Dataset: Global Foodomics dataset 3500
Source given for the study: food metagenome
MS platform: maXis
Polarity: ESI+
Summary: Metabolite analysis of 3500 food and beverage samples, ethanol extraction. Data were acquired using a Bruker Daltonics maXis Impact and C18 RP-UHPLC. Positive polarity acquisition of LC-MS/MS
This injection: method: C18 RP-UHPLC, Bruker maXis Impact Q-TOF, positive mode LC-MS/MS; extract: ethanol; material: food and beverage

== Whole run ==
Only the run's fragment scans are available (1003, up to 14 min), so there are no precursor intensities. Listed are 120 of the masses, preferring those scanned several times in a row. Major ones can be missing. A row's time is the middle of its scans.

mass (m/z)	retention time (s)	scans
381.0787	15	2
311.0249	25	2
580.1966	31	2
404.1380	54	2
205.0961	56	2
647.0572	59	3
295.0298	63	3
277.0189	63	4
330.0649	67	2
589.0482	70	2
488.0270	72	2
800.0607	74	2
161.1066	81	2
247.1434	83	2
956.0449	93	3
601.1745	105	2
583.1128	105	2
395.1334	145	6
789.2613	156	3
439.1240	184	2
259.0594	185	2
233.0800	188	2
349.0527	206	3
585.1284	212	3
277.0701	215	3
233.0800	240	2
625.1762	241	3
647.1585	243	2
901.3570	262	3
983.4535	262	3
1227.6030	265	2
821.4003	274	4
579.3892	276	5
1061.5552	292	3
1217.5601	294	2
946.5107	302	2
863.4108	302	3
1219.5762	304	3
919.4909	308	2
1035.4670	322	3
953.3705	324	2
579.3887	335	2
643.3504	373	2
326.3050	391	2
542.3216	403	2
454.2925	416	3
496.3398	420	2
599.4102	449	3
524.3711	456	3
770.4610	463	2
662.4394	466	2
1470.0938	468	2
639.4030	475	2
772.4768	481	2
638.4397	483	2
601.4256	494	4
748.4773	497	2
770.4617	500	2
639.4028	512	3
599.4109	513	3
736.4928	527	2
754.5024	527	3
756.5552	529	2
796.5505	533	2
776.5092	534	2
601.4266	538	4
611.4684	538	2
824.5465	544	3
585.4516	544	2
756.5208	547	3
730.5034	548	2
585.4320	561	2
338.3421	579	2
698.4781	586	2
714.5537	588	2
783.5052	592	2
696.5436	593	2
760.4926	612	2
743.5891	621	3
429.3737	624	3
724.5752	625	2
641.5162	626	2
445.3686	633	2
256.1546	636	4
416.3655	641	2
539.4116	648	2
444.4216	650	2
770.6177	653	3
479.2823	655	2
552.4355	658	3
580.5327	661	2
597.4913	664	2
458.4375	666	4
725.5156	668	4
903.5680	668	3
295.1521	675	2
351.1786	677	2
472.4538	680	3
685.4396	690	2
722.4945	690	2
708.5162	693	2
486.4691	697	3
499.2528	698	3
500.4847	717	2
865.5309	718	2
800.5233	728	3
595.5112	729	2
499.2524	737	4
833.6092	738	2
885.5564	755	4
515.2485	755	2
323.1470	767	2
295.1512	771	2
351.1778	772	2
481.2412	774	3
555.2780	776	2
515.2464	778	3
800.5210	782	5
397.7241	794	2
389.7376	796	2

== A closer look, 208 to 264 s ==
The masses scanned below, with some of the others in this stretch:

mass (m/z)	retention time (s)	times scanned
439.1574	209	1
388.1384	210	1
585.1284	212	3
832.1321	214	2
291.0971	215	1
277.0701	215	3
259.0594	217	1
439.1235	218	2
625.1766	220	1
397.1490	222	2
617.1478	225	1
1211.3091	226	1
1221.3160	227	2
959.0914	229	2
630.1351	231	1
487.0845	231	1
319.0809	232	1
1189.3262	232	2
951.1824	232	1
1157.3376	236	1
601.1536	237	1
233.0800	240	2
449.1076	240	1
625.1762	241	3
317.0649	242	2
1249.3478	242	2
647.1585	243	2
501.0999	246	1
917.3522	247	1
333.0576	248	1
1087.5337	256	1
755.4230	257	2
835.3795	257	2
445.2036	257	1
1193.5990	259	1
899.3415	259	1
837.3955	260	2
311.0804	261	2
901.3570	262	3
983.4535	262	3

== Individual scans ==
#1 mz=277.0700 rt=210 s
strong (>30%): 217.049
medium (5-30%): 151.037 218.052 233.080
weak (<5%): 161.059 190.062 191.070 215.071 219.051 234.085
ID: Composition C14H13O6+; not identified further. A better scan would help confirm this. Confidence 0.94.
Peaks: 233.080: C13H13O4+; 217.049: C12H9O4+; 161.059: C10H9O2+; 151.037: C8H7O3+

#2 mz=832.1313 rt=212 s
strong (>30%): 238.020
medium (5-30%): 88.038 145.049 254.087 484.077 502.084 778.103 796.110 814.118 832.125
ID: Losses from the precursor: H2O to 814.118, 2 H2O to 796.110. By mass alone: 88.038 C3H6NO2+.

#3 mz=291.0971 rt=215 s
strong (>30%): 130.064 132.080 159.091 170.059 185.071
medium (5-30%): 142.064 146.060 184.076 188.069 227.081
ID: Tentatively Malonyltryptophan, O=C(O)CC(=O)NC(Cc1c[nH]c2ccccc12)C(=O)O (C14H14N2O5, [M+H]+). Confidence 0.66. Class: Carboxylic acids and derivatives.
Peaks: 227.081: C13H11N2O2+; 188.069: C11H10NO2+; 185.071: C11H9N2O+; 184.076: C12H10NO+; 170.059: C11H8NO+; 159.091: C10H11N2+; 146.060: C9H8NO+; 142.064: C10H8N+; 132.080: C9H10N+; 130.064: C9H8N+
Possible structures for C14H14N2O5 [M+H]+ (probability): 0.66 Malonyltryptophan, O=C(O)CC(=O)NC(Cc1c[nH]c2ccccc12)C(=O)O; 0.34 something else

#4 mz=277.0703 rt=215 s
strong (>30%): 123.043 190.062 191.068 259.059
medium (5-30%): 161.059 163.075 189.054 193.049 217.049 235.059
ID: Composition C14H13O6+; not identified further. Confidence 1.00.
Peaks: 259.059: C14H11O5+; 235.059: C12H11O5+; 217.049: C12H9O4+; 193.049: C10H9O4+; 191.068: C11H11O3+; 189.054: C11H9O3+; 163.075: C10H11O2+; 161.059: C10H9O2+; 123.043: C7H7O2+

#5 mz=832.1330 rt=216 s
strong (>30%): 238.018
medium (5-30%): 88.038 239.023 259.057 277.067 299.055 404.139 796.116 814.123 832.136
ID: Losses from the precursor: H2O to 814.123. By mass alone: 88.038 C3H6NO2+.

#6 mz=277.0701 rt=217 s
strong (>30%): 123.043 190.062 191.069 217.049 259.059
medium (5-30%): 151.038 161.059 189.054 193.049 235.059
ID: Composition C14H13O6+; not identified further. Confidence 1.00.
Peaks: 259.059: C14H11O5+; 235.059: C12H11O5+; 217.049: C12H9O4+; 193.049: C10H9O4+; 191.069: C11H11O3+; 189.054: C11H9O3+; 161.059: C10H9O2+; 151.038: C8H7O3+; 123.043: C7H7O2+

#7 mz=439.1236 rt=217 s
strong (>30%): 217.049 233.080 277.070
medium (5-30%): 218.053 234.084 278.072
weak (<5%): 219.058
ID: Losses from the precursor: C6H10O5 to 277.070. Tentative formulas, best first: C14H24N4O10P+, score 0.09.

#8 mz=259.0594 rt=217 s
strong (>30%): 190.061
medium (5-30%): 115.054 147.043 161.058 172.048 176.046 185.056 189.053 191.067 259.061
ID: Best ion formula, uncertain: C14H11O5+. Confidence 0.73.
Peaks: 259.061: precursor; 189.053: C11H9O3+; 161.058: C10H9O2+; 147.043: C9H7O2+; 115.054: C9H7+

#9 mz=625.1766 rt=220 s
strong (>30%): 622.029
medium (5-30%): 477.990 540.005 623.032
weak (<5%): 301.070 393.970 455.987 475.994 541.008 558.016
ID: Composition C28H33O16+; not identified further. Much of the strong signal is not assigned to this ion.

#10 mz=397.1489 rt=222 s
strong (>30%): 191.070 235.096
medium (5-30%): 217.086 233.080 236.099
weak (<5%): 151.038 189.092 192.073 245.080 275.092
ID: Likely formula C19H24O9 ([M+H]+, ion C19H25O9+). Confidence 0.98. Class: Benzopyrans.
Peaks: 275.092: C15H15O5+; 235.096: C13H15O4+; 233.080: C13H13O4+; 217.086: C13H13O3+; 191.070: C11H11O3+

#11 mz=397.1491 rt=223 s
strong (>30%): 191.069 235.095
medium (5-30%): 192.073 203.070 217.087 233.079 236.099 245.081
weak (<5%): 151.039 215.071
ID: Likely formula C19H24O9 ([M+H]+, ion C19H25O9+). Confidence 0.96. Class: Benzopyrans.
Peaks: 245.081: C14H13O4+; 235.095: C13H15O4+; 233.079: C13H13O4+; 217.087: C13H13O3+; 215.071: C13H11O3+; 203.070: C12H11O3+; 191.069: C11H11O3+; 151.039: C8H7O3+

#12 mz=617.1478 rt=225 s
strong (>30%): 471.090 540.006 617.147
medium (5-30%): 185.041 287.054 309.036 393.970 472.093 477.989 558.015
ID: Likely formula C27H30O15 ([M+Na]+, ion C27H30NaO15+). Confidence 0.97. Class: Flavonoids.
Peaks: 617.147: precursor; 185.041: C6H10NaO5+

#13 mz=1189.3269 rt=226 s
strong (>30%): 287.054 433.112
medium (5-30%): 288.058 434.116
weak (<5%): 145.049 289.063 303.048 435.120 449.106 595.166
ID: Composition C54H61O30+; not identified further. Confidence 0.99. Class: Flavonoids.
Peaks: 433.112: C21H21O10+; 287.054: C15H11O6+

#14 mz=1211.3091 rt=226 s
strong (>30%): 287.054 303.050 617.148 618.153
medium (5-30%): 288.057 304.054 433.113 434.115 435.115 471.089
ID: Comes out with scan 12, and the two masses fit one molecule, C27H30O15, as [M+Na]+ there and [2M+Na]+ here. So this ion is probably C54H60NaO30+.
Peaks: 303.050: C15H11O7+

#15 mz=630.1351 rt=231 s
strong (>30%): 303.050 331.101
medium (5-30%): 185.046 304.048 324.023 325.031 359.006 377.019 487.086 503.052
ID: Tentative formulas, best first: C25H28NO18+, score 0.13.

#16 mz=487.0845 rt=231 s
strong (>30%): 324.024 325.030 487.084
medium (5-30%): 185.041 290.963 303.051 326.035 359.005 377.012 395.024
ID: Hyperoside, O=c1c(OC2OC(CO)C(O)C(O)C2O)c(-c2ccc(O)c(O)c2)oc2cc(O)cc(O)c12 or a close isomer (C21H20O12, [M+Na]+). Confidence 0.91. Class: Flavonoids.
Peaks: 487.084: precursor; 325.030: C15H10NaO7+; 303.051: C15H11O7+; 185.041: C6H10NaO5+
Possible structures for C21H20O12 [M+Na]+ (probability): 0.39 Hyperoside, O=c1c(OC2OC(CO)C(O)C(O)C2O)c(-c2ccc(O)c(O)c2)oc2cc(O)cc(O)c12; 0.04 Spiraeoside, O=c1c(O)c(-c2ccc(OC3OC(CO)C(O)C(O)C3O)c(O)c2)oc2cc(O)cc(O)c12; 0.57 something else

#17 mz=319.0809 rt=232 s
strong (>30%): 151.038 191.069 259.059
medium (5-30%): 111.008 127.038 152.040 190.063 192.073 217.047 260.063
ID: Neutral formula C16H14O7 ([M+H]+); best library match Octoketide 4b, SMILES Cc1cc(O)cc2c1C(=O)CC(O)(Cc1cc(=O)cc(O)o1)O2. Belongs to Organoheterocyclic compounds / Benzopyrans.
Peaks: 259.059: C14H11O5+; 217.047: C12H9O4+; 191.069: C11H11O3+; 151.038: C8H7O3+; 127.038: C6H7O3+; 111.008: C5H3O3+

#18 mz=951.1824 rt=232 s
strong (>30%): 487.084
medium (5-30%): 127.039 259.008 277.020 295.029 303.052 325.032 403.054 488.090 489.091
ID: Comes out with scan 16, and together they fit one molecule, C21H20O12, as [M+Na]+ there and [2M+Na]+ here. The ion is then C42H40NaO24+.
Peaks: 277.020: C9H9O10+; 259.008: C9H7O9+; 127.039: C6H7O3+

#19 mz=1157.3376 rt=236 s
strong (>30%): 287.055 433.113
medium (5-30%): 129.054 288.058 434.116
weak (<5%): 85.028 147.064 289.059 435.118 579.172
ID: [2M+H]+ of C27H30O14; a weak lead is Isorhoifolin, CC1OC(OCC2OC(Oc3cc(O)c4c(=O)cc(-c5ccc(O)cc5)oc4c3)C(O)C(O)C2O)C(O)C(O)C1O or something close to it. This ion alone may not settle the call. Confidence 0.62.
Peaks: 287.055: C15H11O6+; 147.064: C6H11O4+; 129.054: C6H9O3+; 85.028: C4H5O2+

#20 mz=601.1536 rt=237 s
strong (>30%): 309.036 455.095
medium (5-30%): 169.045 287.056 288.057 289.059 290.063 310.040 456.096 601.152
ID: Likely formula C27H30O14 ([M+Na]+, ion C27H30NaO14+). Confidence 0.78.
Peaks: 601.152: precursor; 287.056: C15H11O6+; 169.045: C6H10NaO4+

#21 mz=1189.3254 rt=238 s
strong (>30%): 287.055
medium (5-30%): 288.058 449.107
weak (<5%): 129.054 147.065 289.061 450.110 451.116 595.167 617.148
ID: Composition C54H61O30+; not identified further. Confidence 0.99. Class: Flavonoids.
Peaks: 449.107: C21H21O11+; 287.055: C15H11O6+
Possible structures for C27H30O15 [2M+H]+ (probability): 0.18 kaempferol-3-O-rutinoside, CC1OC(OCC2OC(Oc3c(-c4ccc(O)cc4)oc4cc(O)cc(O)c4c3=O)C(O)C(O)C2O)C(O)C(O)C1O; 0.05 Kaempferol-7-O-neohesperidoside, CC1OC(OC2C(Oc3c(-c4ccc(O)cc4)oc4cc(O)cc(O)c4c3=O)OC(CO)C(O)C2O)C(O)C(O)C1O; 0.04 kaempferol 3-O-rhamnoside-7-O-glucoside, CC1OC(Oc2c(-c3ccc(O)cc3)oc3cc(OC4OC(CO)C(O)C(O)C4O)cc(O)c3c2=O)C(O)C(O)C1O; 0.04 Kaempferol 7-O-rutinoside, CC1OC(OCC2OC(Oc3cc(O)c4c(=O)c(O)c(-c5ccc(O)cc5)oc4c3)C(O)C(O)C2O)C(O)C(O)C1O; 0.03 Kaempferol-3-O-glucoside-3''-rhamnoside, CC1OC(OC2C(O)C(CO)OC(Oc3c(-c4ccc(O)cc4)oc4cc(O)cc(O)c4c3=O)C2O)C(O)C(O)C1O; 0.66 something else

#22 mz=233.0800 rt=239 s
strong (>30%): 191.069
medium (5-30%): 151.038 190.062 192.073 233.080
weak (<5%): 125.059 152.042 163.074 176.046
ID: Composition C13H13O4+; not identified further. Confidence 1.00. Class: Benzopyrans.
Peaks: 233.080: precursor; 191.069: C11H11O3+; 151.038: C8H7O3+

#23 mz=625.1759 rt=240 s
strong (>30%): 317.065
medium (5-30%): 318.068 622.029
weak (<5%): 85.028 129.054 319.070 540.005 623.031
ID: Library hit: isorhamnetin-3-O-rutinoside; C28H32O16; [M+H]+; COc1cc(-c2oc3cc(O)cc(O)c3c(=O)c2OC2OC(COC3OC(C)C(O)C(O)C3O)C(O)C(O)C2O)ccc1O. The isomer Isorhamnetin 3-O-neohesperidoside (COc1cc(-c2oc3cc(O)cc(O)c3c(=O)c2OC2OC(CO)C(O)C(O)C2OC2OC(C)C(O)C(O)C2O)ccc1O) fits about as well. Belongs to Flavonoids.
Peaks: 317.065: C16H13O7+; 129.054: C6H9O3+; 85.028: C4H5O2+

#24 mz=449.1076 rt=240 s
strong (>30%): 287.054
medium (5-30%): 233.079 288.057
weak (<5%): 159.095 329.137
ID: Composition C21H21O11+; not identified further. Confidence 1.00. Class: Flavonoids.
Peaks: 287.054: C15H11O6+; 233.079: C13H13O4+

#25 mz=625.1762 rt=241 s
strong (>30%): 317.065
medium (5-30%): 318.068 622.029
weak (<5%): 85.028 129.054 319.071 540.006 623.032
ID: isorhamnetin-3-O-rutinoside, C28H32O16, [M+H]+, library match (level 2). SMILES c1cc(-c2oc3cc(O)cc(O)c3c(=O)c2OC2OC(COC3OC(C)C(O)C(O)C3O)C(O)C(O)C2O)cc(OC)c1O The isomer Isorhamnetin 3-O-neohesperidoside (COc1cc(-c2oc3cc(O)cc(O)c3c(=O)c2OC2OC(CO)C(O)C(O)C2OC2OC(C)C(O)C(O)C2O)ccc1O) fits about as well. Class: Phenylpropanoids and polyketides / Flavonoids.
Peaks: 317.065: C16H13O7+; 129.054: C6H9O3+; 85.028: C4H5O2+

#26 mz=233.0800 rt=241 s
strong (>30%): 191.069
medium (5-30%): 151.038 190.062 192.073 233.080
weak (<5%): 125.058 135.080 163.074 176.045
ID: Likely formula C13H12O4 ([M+H]+, ion C13H13O4+). Confidence 1.00. Class: Benzopyrans.
Peaks: 233.080: precursor; 191.069: C11H11O3+; 151.038: C8H7O3+
Possible structures for C13H12O4 [M+H]+ (probability): 0.22 Aloesone, CC(=O)Cc1cc(=O)c2c(C)cc(O)cc2o1; 0.06 2-acetonyl-5-hydroxy-7-methyl chromone, CC(=O)Cc1cc(=O)c2c(O)cc(C)cc2o1; 0.72 something else

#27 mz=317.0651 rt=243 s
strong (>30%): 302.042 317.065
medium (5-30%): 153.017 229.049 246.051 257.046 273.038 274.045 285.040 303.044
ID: Composition C16H13O7+; not identified further. Confidence 1.00. Class: Flavonoids.
Peaks: 317.065: precursor; 285.040: C15H9O6+; 273.038: C14H9O6+; 257.046: C14H9O5+; 229.049: C13H9O4+; 153.017: C7H5O4+

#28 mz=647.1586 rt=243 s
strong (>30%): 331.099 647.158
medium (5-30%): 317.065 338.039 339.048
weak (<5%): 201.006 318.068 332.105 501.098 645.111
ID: Appears at about the same time as scan 23, and together they fit one molecule, C28H32O16, as [M+H]+ there and [M+Na]+ here. The ion is then C28H32NaO16+.
Peaks: 647.158: precursor; 501.098: C22H22NaO12+; 317.065: C16H13O7+
Possible structures for C28H32O16 [M+Na]+ (probability): 0.06 Isorhamnetin 3-O-neohesperidoside, COc1cc(-c2oc3cc(O)cc(O)c3c(=O)c2OC2OC(CO)C(O)C(O)C2OC2OC(C)C(O)C(O)C2O)ccc1O; 0.04 7-O-Methylrutin, COc1cc(O)c2c(=O)c(OC3OC(COC4OC(C)C(O)C(O)C4O)C(O)C(O)C3O)c(-c3ccc(O)c(O)c3)oc2c1; 0.90 something else

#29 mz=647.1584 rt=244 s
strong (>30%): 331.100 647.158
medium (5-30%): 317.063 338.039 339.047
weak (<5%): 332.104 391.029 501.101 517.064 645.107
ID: Appears at about the same time as scan 23, and together they fit one molecule, C28H32O16, as [M+H]+ there and [M+Na]+ here. That would make the ion C28H32NaO16+.
Possible structures for C28H32O16 [M+Na]+ (probability): 0.06 Isorhamnetin 3-O-neohesperidoside, COc1cc(-c2oc3cc(O)cc(O)c3c(=O)c2OC2OC(CO)C(O)C(O)C2OC2OC(C)C(O)C(O)C2O)ccc1O; 0.04 7-O-Methylrutin, COc1cc(O)c2c(=O)c(OC3OC(COC4OC(C)C(O)C(O)C4O)C(O)C(O)C3O)c(-c3ccc(O)c(O)c3)oc2c1; 0.90 something else

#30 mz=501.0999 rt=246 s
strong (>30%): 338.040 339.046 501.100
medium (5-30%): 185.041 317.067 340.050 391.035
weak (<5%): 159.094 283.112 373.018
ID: Likely formula C22H22O12 ([M+Na]+, ion C22H22NaO12+). Confidence 0.97. Class: Flavonoids.
Peaks: 501.100: precursor; 339.046: C16H12NaO7+; 317.067: C16H13O7+; 185.041: C6H10NaO5+
Possible structures for C22H22O12 [M+Na]+ (probability): 0.22 Rhamnetin 3-galactoside, COc1cc(O)c2c(=O)c(OC3OC(CO)C(O)C(O)C3O)c(-c3ccc(O)c(O)c3)oc2c1; 0.20 Isorhamnetin-3-O-glucoside, COc1cc(-c2oc3cc(O)cc(O)c3c(=O)c2OC2OC(CO)C(O)C(O)C2O)ccc1O; 0.58 something else

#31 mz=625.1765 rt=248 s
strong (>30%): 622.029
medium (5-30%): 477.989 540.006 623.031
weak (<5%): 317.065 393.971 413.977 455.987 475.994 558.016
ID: Composition C28H33O16+; not identified further. Much of the strong signal is not assigned to this ion.

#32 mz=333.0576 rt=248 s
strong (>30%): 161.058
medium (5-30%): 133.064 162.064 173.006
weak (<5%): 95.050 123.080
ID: Tentative formulas, best first: C14H14NaO8+, score 0.37; C12H17N2O5S2+, score 0.09.

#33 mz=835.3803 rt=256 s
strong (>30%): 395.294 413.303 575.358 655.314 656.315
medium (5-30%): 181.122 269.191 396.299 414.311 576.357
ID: Losses from the precursor: C6H12O6 to 655.314.

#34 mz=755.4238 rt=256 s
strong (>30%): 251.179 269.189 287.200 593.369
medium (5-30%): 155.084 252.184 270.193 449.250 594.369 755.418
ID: Composition C39H63O14+; not identified further. Confidence 0.99. Class: Steroids and steroid derivatives.
Peaks: 755.418: precursor; 593.369: C33H53O9+; 449.250: C25H37O7+; 287.200: C19H27O2+; 269.189: C19H25O+; 251.179: C19H23+; 155.084: C12H11+

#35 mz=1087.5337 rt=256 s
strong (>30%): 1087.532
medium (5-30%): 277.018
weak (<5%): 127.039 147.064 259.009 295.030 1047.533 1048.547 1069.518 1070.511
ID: Losses from the precursor: NH3 to 1070.511, H2O to 1069.518.

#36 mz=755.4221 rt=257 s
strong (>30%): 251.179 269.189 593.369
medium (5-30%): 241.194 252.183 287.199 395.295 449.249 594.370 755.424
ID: Composition C39H63O14+; not identified further. Confidence 0.99. Class: Steroids and steroid derivatives.
Peaks: 755.424: precursor; 593.369: C33H53O9+; 449.249: C25H37O7+; 287.199: C19H27O2+; 269.189: C19H25O+; 251.179: C19H23+; 241.194: C18H25+

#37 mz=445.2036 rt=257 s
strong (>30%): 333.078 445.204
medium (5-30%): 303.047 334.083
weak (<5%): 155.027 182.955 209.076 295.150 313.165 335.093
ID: [M+Na]+ of C19H34O10; a weak lead is 1-Octen-3-yl primeveroside, C=CC(CCCCC)OC1OC(COC2OCC(O)C(O)C2O)C(O)C(O)C1O or something close to it. Confidence 0.60. Class: Fatty Acyls. A better scan would help confirm this.
Peaks: 445.204: precursor; 335.093: C11H20NaO10+; 333.078: C11H18NaO10+; 313.165: C16H25O6+; 209.076: C9H14NaO4+
Possible structures for C19H34O10 [M+Na]+ (probability): 0.31 1-Octen-3-yl primeveroside, C=CC(CCCCC)OC1OC(COC2OCC(O)C(O)C2O)C(O)C(O)C1O; 0.69 something else

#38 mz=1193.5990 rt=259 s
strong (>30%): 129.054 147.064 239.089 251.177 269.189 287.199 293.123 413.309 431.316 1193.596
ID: Best ion formula, uncertain: C57H93O26+. Confidence 0.83. Class: Steroids and steroid derivatives.
Peaks: 1193.596: precursor; 431.316: C27H43O4+; 293.123: C12H21O8+; 287.199: C19H27O2+; 269.189: C19H25O+; 251.177: C19H23+; 239.089: C12H15O5+; 147.064: C6H11O4+; 129.054: C6H9O3+

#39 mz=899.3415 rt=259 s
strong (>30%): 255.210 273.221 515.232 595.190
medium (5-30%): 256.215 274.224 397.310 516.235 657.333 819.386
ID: Losses from the precursor: SO3 to 819.386.

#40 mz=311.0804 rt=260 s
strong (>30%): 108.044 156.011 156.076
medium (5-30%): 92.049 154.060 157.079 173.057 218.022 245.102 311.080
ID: Likely Sulfadimethoxine, COc1cc(NS(=O)(=O)c2ccc(N)cc2)nc(OC)n1 (C12H14N4O4S, [M+H]+). Confidence 0.79. Class: Benzene and substituted derivatives.
Peaks: 311.080: precursor; 245.102: C12H13N4O2+; 218.022: C6H8N3O4S+; 156.076: C6H10N3O2+; 156.011: C6H6NO2S+; 154.060: C6H8N3O2+; 108.044: C6H6NO+; 92.049: C6H6N+
Possible structures for C12H14N4O4S [M+H]+ (probability): 0.79 Sulfadimethoxine, COc1cc(NS(=O)(=O)c2ccc(N)cc2)nc(OC)n1; 0.09 sulphamoprine, COc1cc(OC)nc(NS(=O)(=O)c2ccc(N)cc2)n1; 0.05 Sulfadoxine, COc1ncnc(NS(=O)(=O)c2ccc(N)cc2)c1OC; 0.07 something else

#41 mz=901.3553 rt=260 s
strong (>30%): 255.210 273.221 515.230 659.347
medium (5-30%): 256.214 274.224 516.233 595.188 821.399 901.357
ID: Losses from the precursor: SO3 to 821.399.

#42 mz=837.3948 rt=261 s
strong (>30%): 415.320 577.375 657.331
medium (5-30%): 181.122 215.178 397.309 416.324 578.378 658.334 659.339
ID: Losses from the precursor: C6H12O6 to 657.331.

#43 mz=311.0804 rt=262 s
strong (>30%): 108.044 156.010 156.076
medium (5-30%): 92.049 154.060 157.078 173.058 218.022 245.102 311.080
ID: Likely Sulfadimethoxine, COc1cc(NS(=O)(=O)c2ccc(N)cc2)nc(OC)n1 (C12H14N4O4S, [M+H]+). Confidence 0.79. Class: Benzene and substituted derivatives.
Peaks: 311.080: precursor; 245.102: C12H13N4O2+; 218.022: C6H8N3O4S+; 156.076: C6H10N3O2+; 156.010: C6H6NO2S+; 154.060: C6H8N3O2+; 108.044: C6H6NO+; 92.049: C6H6N+
Possible structures for C12H14N4O4S [M+H]+ (probability): 0.79 Sulfadimethoxine, COc1cc(NS(=O)(=O)c2ccc(N)cc2)nc(OC)n1; 0.09 sulphamoprine, COc1cc(OC)nc(NS(=O)(=O)c2ccc(N)cc2)n1; 0.05 Sulfadoxine, COc1ncnc(NS(=O)(=O)c2ccc(N)cc2)c1OC; 0.07 something else

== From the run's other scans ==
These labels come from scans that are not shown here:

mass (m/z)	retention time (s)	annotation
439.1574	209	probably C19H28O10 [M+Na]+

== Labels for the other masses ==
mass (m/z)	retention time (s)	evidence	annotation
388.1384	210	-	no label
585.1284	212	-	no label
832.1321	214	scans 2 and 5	no label
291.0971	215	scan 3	tentatively Malonyltryptophan, C14H14N2O5 [M+H]+
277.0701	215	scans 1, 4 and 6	probably C14H13O6+
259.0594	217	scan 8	tentatively C14H11O5+
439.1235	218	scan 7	no label
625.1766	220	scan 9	probably C28H33O16+ (the spectrum may be mixed)
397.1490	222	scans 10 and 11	probably C19H24O9 [M+H]+
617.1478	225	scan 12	probably C27H30O15 [M+Na]+
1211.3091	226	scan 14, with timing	probably [2M+Na]+ of the molecule that gives 617.1478 (C27H30O15)
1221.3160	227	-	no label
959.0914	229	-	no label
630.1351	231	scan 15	no label
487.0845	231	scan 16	Hyperoside or an isomer, C21H20O12 [M+Na]+
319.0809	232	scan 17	putatively Octoketide 4b, C16H14O7 [M+H]+
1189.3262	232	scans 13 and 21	C54H61O30+
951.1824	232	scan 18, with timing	probably [2M+Na]+ of the molecule that gives 487.0845 (Hyperoside or an isomer)
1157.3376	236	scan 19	tentatively Isorhoifolin or an isomer, C27H30O14 [2M+H]+
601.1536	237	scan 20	probably C27H30O14 [M+Na]+
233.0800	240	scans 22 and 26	probably C13H12O4 [M+H]+
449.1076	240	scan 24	C21H21O11+
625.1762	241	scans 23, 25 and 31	putatively isorhamnetin-3-O-rutinoside or an isomer, C28H32O16 [M+H]+
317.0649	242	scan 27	C16H13O7+
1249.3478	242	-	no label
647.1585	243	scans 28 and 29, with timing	probably [M+Na]+ of the molecule that gives 625.1762 (putatively isorhamnetin-3-O-rutinoside or an isomer)
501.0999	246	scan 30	probably C22H22O12 [M+Na]+
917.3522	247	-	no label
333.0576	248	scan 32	no label
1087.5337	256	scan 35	no label
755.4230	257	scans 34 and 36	C39H63O14+
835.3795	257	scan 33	no label
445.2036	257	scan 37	tentatively 1-Octen-3-yl primeveroside or an isomer, C19H34O10 [M+Na]+
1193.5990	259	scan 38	tentatively C57H93O26+
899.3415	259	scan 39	no label
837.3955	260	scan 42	no label
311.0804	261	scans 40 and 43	likely Sulfadimethoxine, C12H14N4O4S [M+H]+, often an added standard
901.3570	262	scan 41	no label
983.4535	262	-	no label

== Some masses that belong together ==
- At 225 s, 2 masses probably come from one molecule, C27H30O15: 617.1478 [M+Na]+ and 1211.3091 [2M+Na]+.
- At 231 s, 2 masses probably come from one molecule, Hyperoside or an isomer (C21H20O12): 487.0845 [M+Na]+ and 951.1824 [2M+Na]+.
- At 241 s, 2 masses probably come from one molecule, putatively isorhamnetin-3-O-rutinoside or an isomer (C28H32O16): 625.1762 [M+H]+ and 647.1585 [M+Na]+.